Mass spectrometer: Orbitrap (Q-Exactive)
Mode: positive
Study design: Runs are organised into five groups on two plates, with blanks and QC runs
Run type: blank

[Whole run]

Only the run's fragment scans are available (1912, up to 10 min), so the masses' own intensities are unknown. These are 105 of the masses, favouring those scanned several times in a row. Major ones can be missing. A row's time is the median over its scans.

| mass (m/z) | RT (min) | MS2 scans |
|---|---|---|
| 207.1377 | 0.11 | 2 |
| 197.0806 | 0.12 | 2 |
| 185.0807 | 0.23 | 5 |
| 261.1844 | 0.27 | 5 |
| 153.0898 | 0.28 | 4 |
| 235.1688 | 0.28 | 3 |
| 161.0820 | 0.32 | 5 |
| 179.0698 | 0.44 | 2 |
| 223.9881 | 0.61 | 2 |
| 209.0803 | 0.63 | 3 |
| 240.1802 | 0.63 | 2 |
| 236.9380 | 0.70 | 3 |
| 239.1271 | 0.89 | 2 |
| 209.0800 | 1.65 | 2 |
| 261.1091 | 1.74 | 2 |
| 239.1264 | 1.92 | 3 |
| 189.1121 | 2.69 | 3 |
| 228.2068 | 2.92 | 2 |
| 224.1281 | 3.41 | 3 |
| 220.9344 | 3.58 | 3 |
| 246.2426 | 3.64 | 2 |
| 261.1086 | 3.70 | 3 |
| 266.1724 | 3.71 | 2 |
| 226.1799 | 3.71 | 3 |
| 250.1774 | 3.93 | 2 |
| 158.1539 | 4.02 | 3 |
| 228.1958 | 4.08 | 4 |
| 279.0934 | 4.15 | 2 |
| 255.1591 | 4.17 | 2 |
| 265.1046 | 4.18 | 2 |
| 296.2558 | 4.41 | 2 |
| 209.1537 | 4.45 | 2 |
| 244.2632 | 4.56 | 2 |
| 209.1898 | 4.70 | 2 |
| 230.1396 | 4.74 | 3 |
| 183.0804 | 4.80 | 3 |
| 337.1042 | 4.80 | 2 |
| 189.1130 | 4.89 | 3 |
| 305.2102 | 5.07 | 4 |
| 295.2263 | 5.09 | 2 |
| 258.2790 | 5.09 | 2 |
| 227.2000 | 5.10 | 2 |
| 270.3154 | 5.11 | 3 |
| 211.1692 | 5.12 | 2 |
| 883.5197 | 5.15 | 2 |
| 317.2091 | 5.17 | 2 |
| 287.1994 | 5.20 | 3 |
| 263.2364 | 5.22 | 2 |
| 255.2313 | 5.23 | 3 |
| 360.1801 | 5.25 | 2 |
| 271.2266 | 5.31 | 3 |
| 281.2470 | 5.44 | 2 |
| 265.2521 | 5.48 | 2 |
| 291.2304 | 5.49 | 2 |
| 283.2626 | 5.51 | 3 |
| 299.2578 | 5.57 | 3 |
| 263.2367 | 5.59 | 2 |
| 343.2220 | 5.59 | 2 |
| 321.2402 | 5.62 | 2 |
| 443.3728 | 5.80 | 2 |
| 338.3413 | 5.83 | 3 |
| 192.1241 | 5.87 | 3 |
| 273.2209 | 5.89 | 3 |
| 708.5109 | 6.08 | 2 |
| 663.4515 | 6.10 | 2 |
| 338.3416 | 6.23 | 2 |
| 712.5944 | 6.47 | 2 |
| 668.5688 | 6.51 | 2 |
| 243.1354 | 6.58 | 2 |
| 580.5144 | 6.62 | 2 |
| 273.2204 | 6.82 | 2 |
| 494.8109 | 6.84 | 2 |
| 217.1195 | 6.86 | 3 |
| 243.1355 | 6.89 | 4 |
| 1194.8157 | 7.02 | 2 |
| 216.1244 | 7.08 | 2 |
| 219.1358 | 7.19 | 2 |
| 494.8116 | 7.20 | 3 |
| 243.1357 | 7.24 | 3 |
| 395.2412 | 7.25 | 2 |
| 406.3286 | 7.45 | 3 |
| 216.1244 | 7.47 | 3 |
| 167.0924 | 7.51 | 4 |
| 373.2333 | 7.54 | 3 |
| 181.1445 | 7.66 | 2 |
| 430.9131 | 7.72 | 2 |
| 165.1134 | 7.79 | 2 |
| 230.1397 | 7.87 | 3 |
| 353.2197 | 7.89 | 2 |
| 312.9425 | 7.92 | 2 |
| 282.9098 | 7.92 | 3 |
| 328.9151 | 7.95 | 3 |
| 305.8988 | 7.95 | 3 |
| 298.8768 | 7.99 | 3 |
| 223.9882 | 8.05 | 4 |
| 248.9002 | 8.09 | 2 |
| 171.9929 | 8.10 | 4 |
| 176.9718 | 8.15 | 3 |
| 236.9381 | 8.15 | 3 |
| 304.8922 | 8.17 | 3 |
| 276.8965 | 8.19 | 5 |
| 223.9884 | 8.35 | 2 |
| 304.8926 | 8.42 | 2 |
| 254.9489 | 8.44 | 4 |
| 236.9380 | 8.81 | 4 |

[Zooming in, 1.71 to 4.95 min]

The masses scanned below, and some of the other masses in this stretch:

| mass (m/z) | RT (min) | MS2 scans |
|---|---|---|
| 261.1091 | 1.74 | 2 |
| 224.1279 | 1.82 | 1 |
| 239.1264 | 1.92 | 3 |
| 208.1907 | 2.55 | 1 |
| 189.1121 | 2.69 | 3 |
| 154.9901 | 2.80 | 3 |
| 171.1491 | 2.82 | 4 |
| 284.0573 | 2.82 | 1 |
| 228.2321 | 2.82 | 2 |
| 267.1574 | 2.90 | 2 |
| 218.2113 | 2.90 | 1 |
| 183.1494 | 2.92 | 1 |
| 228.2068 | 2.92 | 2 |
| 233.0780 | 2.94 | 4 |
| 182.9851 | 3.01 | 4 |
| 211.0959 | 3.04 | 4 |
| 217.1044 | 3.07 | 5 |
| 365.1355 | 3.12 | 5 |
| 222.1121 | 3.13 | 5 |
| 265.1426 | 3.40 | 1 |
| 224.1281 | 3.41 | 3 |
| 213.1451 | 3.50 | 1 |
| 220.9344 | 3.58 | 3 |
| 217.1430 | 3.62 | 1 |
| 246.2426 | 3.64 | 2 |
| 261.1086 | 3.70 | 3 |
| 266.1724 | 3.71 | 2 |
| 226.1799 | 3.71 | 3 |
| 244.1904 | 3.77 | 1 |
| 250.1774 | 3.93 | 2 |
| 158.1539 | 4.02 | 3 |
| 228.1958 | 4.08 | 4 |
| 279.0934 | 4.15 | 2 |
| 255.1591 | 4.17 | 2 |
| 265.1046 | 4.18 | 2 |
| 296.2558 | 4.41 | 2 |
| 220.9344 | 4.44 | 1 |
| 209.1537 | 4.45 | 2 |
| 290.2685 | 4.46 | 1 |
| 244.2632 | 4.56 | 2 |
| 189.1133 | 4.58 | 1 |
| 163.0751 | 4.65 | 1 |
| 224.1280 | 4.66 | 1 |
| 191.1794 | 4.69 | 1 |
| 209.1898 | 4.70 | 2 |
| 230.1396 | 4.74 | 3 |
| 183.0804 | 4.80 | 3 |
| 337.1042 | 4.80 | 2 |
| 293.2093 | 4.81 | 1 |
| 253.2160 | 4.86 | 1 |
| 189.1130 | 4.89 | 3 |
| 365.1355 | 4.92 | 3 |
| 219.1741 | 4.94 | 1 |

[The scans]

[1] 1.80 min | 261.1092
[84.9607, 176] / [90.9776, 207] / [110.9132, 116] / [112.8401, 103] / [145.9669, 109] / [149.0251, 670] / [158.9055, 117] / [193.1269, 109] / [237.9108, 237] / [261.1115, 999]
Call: Best ion formula, uncertain: C13H18NaO4+. The call may need more than this one scan.

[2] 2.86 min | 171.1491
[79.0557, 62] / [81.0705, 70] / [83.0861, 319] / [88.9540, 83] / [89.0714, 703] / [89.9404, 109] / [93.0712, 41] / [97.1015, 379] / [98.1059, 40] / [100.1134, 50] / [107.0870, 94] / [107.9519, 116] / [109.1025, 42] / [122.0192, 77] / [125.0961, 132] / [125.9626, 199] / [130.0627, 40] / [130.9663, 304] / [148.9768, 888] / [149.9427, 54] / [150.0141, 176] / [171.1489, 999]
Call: Best ion formula, uncertain: C9H19N2O+.

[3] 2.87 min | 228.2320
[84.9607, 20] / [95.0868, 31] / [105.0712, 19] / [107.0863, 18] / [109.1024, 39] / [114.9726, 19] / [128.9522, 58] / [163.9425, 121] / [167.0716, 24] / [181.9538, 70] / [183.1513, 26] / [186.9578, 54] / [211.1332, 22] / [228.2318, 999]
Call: Best ion formula, uncertain: C14H30NO+. This scan alone may not settle the call.

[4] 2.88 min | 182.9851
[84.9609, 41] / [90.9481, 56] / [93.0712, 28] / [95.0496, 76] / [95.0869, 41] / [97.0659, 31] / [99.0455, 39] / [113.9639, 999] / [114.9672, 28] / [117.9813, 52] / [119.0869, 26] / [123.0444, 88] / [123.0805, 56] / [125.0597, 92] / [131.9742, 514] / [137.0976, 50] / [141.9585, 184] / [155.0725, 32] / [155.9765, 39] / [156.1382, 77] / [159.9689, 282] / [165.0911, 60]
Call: Likely iron adduct ion: FeC5H7N2O2+. This scan alone may not settle the call.

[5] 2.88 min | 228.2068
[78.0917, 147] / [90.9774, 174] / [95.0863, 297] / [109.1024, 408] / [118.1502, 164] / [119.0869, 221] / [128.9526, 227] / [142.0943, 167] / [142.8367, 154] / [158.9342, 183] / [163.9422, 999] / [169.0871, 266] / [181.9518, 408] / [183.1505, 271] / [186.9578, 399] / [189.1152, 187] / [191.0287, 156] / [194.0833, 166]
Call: Best ion formula, uncertain: C12H26N3O+. This scan alone may not settle the call.

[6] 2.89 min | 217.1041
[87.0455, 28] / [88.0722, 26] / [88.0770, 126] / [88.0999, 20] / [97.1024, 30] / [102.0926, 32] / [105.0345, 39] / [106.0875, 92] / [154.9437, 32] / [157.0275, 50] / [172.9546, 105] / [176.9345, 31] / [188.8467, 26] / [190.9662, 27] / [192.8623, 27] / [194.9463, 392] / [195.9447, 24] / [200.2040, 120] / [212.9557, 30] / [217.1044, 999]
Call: Likely inorganic or metal-containing ion. This scan alone may not settle the call.

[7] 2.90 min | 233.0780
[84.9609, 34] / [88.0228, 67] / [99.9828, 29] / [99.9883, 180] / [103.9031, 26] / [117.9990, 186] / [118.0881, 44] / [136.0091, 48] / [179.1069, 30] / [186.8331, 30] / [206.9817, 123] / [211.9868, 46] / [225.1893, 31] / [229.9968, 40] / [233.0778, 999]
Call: The ion is C11H14NaO4+. Another ion of the same compound would help confirm this.

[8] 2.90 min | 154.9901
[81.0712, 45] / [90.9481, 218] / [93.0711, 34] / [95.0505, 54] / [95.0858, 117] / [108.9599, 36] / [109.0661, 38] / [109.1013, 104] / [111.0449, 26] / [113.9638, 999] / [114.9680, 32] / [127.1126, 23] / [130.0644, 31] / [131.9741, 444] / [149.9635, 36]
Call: Likely iron adduct ion: FeC4H7N2O+.

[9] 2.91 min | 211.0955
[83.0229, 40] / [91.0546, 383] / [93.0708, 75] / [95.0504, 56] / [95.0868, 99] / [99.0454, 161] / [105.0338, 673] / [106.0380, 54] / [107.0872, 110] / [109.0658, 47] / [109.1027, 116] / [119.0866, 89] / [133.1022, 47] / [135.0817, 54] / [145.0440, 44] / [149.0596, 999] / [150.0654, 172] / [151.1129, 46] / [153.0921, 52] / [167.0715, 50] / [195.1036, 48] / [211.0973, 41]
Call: Tentatively 2-(2-Hydroxyethoxy)ethyl benzoate, O=C(OCCOCCO)c1ccccc1 or a related isomer (C11H14O4, [M+H]+). Class: Benzene and substituted derivatives.
Candidates for C11H14O4 [M+H]+, with the chance of each: 0.41 2-(2-Hydroxyethoxy)ethyl benzoate, O=C(OCCOCCO)c1ccccc1; 0.59 something else
Assigned peaks: 91.0546 C7H7+; 93.0708 C7H9+; 95.0504 C6H7O+; 95.0868 C7H11+; 105.0338 C7H5O+; 109.0658 C7H9O+; 119.0866 C9H11+ (loss of C2H4O4); 133.1022 C10H13+ (loss of CH2O4); 135.0817 C9H11O+ (loss of C2H4O3); 149.0596 C9H9O2+ (loss of C2H6O2); 153.0921 C9H13O2+ (loss of C2H2O2); 167.0715 C9H11O3+ (loss of C2H4O); 211.0973 precursor

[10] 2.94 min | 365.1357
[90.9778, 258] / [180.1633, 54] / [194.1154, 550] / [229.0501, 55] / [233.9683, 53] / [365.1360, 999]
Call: Best ion formula, uncertain: C20H22NaO5+. Another ion of the same compound would help confirm this.

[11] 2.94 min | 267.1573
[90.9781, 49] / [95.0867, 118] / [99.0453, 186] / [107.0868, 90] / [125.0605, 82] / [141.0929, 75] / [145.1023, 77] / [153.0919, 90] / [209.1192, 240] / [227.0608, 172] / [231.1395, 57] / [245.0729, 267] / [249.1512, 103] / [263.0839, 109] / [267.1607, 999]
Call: Formula: undetermined. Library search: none.

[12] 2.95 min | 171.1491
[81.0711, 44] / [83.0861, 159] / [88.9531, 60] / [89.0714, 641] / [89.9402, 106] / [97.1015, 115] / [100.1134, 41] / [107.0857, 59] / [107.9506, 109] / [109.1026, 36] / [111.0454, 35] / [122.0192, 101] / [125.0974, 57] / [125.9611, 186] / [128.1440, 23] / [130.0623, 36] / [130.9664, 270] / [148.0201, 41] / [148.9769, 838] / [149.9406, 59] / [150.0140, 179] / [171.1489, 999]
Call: Best ion formula, uncertain: C9H19N2O+.

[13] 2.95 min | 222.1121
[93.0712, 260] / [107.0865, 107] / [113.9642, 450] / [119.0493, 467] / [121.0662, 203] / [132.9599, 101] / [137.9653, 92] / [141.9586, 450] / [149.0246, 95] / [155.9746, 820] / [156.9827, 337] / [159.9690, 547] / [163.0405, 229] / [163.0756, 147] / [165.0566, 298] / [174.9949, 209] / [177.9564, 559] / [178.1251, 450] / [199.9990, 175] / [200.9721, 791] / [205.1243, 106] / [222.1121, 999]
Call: The ion is C12H16NO3+. This scan alone may not settle the call. Some main peaks are unassigned, so the spectrum may be mixed.

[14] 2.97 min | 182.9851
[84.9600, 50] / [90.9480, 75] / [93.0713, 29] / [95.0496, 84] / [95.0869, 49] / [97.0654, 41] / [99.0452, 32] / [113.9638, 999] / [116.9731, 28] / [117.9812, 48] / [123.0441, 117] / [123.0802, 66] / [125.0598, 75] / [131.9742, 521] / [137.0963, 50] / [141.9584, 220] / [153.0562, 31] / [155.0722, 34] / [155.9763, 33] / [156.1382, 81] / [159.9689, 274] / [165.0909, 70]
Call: Likely iron adduct ion: FeC5H7N2O2+. This scan alone may not settle the call.

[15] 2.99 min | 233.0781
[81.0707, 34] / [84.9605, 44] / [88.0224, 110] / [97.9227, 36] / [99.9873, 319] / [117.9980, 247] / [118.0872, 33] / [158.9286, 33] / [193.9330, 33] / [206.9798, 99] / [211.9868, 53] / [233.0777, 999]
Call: The ion is C11H14NaO4+. Another ion of the same compound would help confirm this.

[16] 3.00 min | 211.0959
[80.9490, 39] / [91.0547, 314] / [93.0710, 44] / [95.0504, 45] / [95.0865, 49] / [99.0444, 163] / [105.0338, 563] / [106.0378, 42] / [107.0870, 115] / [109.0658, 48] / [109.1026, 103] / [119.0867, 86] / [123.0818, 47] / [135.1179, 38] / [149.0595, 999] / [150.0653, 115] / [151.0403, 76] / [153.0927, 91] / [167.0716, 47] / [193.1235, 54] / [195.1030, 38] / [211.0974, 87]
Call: Tentatively 2-(2-Hydroxyethoxy)ethyl benzoate, O=C(OCCOCCO)c1ccccc1 (C11H14O4, [M+H]+). This scan alone may not settle the call.
Candidates for C11H14O4 [M+H]+, with the chance of each: 0.55 2-(2-Hydroxyethoxy)ethyl benzoate, O=C(OCCOCCO)c1ccccc1; 0.45 something else
Assigned peaks: 91.0547 C7H7+; 93.0710 C7H9+; 95.0865 C7H11+; 99.0444 C5H7O2+; 105.0338 C7H5O+; 109.0658 C7H9O+; 119.0867 C9H11+ (loss of C2H4O4); 149.0595 C9H9O2+ (loss of C2H6O2); 151.0403 C8H7O3+ (loss of C3H8O); 167.0716 C9H11O3+ (loss of C2H4O); 211.0974 precursor

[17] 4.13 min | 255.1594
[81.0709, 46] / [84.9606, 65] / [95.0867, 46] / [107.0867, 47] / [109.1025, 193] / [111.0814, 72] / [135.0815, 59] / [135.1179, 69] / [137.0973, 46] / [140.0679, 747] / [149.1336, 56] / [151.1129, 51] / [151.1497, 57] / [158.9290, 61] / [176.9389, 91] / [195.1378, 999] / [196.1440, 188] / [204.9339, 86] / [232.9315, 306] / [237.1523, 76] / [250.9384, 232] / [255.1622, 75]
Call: Best ion formula, uncertain: C14H23O4+.

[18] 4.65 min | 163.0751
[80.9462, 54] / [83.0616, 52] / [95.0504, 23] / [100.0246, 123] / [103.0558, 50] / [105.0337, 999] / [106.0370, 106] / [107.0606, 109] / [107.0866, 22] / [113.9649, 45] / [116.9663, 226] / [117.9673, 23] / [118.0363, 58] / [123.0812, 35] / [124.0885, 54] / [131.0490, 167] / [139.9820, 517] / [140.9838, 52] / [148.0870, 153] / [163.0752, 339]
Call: The ion is C10H11O2+.

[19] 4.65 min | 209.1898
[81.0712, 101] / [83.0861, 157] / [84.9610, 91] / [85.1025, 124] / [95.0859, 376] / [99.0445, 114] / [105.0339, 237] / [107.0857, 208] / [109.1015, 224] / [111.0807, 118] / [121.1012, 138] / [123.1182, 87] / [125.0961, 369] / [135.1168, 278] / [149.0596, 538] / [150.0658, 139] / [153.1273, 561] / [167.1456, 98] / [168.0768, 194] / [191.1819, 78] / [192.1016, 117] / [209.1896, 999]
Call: The ion is C14H25O+.
Assigned peaks: 83.0861 C6H11+; 95.0859 C7H11+; 107.0857 C8H11+; 109.1015 C8H13+; 111.0807 C7H11O+ (loss of C7H14); 121.1012 C9H13+ (loss of C5H12O); 125.0961 C8H13O+ (loss of C6H12); 135.1168 C10H15+ (loss of C4H10O); 153.1273 C10H17O+ (loss of C4H8); 209.1896 precursor

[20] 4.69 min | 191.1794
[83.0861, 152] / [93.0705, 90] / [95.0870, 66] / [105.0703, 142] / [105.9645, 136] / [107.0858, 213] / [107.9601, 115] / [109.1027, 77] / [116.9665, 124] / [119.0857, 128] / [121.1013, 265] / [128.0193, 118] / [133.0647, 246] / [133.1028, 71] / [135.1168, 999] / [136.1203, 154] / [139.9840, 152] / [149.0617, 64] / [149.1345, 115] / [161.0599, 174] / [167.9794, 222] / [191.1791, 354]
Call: Best ion formula, uncertain: C14H23+.
Assigned peaks: 83.0861 C6H11+; 93.0705 C7H9+ (loss of C7H14); 105.0703 C8H9+ (loss of C6H14); 107.0858 C8H11+ (loss of C6H12); 119.0857 C9H11+ (loss of C5H12); 121.1013 C9H13+ (loss of C5H10); 135.1168 C10H15+ (loss of C4H8); 191.1791 precursor

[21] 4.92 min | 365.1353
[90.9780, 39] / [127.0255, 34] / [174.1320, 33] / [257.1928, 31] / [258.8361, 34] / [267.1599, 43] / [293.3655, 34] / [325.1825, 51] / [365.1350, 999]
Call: Best ion formula, uncertain: C20H22NaO5+. Another ion of the same compound would help confirm this.

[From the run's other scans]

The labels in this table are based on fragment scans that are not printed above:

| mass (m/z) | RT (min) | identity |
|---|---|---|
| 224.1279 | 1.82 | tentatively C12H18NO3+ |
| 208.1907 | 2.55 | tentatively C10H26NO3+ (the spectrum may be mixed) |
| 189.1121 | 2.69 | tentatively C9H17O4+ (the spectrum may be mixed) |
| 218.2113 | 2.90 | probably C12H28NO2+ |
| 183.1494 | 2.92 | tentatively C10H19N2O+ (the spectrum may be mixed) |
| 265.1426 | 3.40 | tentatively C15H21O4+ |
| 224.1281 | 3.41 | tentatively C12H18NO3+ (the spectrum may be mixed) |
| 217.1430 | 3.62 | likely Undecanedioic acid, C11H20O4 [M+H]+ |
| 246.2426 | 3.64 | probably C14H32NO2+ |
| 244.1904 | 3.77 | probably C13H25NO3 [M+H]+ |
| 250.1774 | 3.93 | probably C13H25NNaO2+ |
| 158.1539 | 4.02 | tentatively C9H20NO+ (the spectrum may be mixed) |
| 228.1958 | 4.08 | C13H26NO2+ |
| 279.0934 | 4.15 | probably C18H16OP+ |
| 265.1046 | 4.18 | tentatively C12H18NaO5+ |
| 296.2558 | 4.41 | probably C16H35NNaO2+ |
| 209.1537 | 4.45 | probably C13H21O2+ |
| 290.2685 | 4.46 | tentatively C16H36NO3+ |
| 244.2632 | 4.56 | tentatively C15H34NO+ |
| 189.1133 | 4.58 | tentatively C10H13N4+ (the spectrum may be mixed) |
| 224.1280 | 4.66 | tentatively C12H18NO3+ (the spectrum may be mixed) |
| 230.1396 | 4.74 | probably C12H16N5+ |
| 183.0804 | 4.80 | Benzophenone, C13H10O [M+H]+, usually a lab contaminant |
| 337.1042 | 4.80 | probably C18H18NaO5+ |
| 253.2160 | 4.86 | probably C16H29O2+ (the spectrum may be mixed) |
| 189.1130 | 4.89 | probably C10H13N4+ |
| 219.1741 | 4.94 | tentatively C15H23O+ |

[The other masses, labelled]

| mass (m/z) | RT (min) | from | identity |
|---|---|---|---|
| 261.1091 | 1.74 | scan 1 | tentatively C13H18NaO4+ |
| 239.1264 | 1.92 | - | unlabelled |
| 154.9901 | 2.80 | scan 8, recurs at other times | probably an iron adduct ion (perhaps background, or a peak's tail) |
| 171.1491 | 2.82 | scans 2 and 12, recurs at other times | tentatively C9H19N2O+ (perhaps background, or a peak's tail) |
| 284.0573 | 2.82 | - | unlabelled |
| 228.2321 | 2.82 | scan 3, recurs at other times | tentatively C14H30NO+ (perhaps background, or a peak's tail) |
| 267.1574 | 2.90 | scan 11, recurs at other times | unlabelled (perhaps background, or a peak's tail) |
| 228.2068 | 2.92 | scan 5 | tentatively C12H26N3O+ |
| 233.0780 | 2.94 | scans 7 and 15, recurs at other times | probably C11H14NaO4+ (perhaps background, or a peak's tail) |
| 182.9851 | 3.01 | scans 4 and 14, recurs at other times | probably an iron adduct ion (perhaps background, or a peak's tail) |
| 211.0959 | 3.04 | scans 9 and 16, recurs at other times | tentatively 2-(2-Hydroxyethoxy)ethyl benzoate or an isomer, C11H14O4 [M+H]+, usually a lab contaminant (perhaps background, or a peak's tail) |
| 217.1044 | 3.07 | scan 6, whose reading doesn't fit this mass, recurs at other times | unlabelled (perhaps background, or a peak's tail) |
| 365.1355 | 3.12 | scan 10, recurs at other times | tentatively C20H22NaO5+ (perhaps background, or a peak's tail) |
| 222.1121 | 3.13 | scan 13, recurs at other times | probably C12H16NO3+ (the spectrum may be mixed) (perhaps background, or a peak's tail) |
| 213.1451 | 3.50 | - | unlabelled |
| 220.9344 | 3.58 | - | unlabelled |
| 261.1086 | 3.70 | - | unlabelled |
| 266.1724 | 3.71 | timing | probably [M+Na]+ of the molecule that gives 244.1904 (C13H25NO3) |
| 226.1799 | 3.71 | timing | probably [M+H-H2O]+ of the molecule that gives 244.1904 (C13H25NO3) |
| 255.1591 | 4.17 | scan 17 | tentatively C14H23O4+ |
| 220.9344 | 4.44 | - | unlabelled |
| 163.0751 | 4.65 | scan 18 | probably C10H11O2+ |
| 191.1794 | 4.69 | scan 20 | tentatively C14H23+ |
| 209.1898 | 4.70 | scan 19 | C14H25O+ |
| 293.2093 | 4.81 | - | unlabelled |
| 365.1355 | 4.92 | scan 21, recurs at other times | tentatively C20H22NaO5+ (perhaps background, or a peak's tail) |

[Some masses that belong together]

- At 3.77 min, 3 masses probably come from one molecule, C13H25NO3: 244.1904 [M+H]+, 266.1724 [M+Na]+ and 226.1799 [M+H-H2O]+.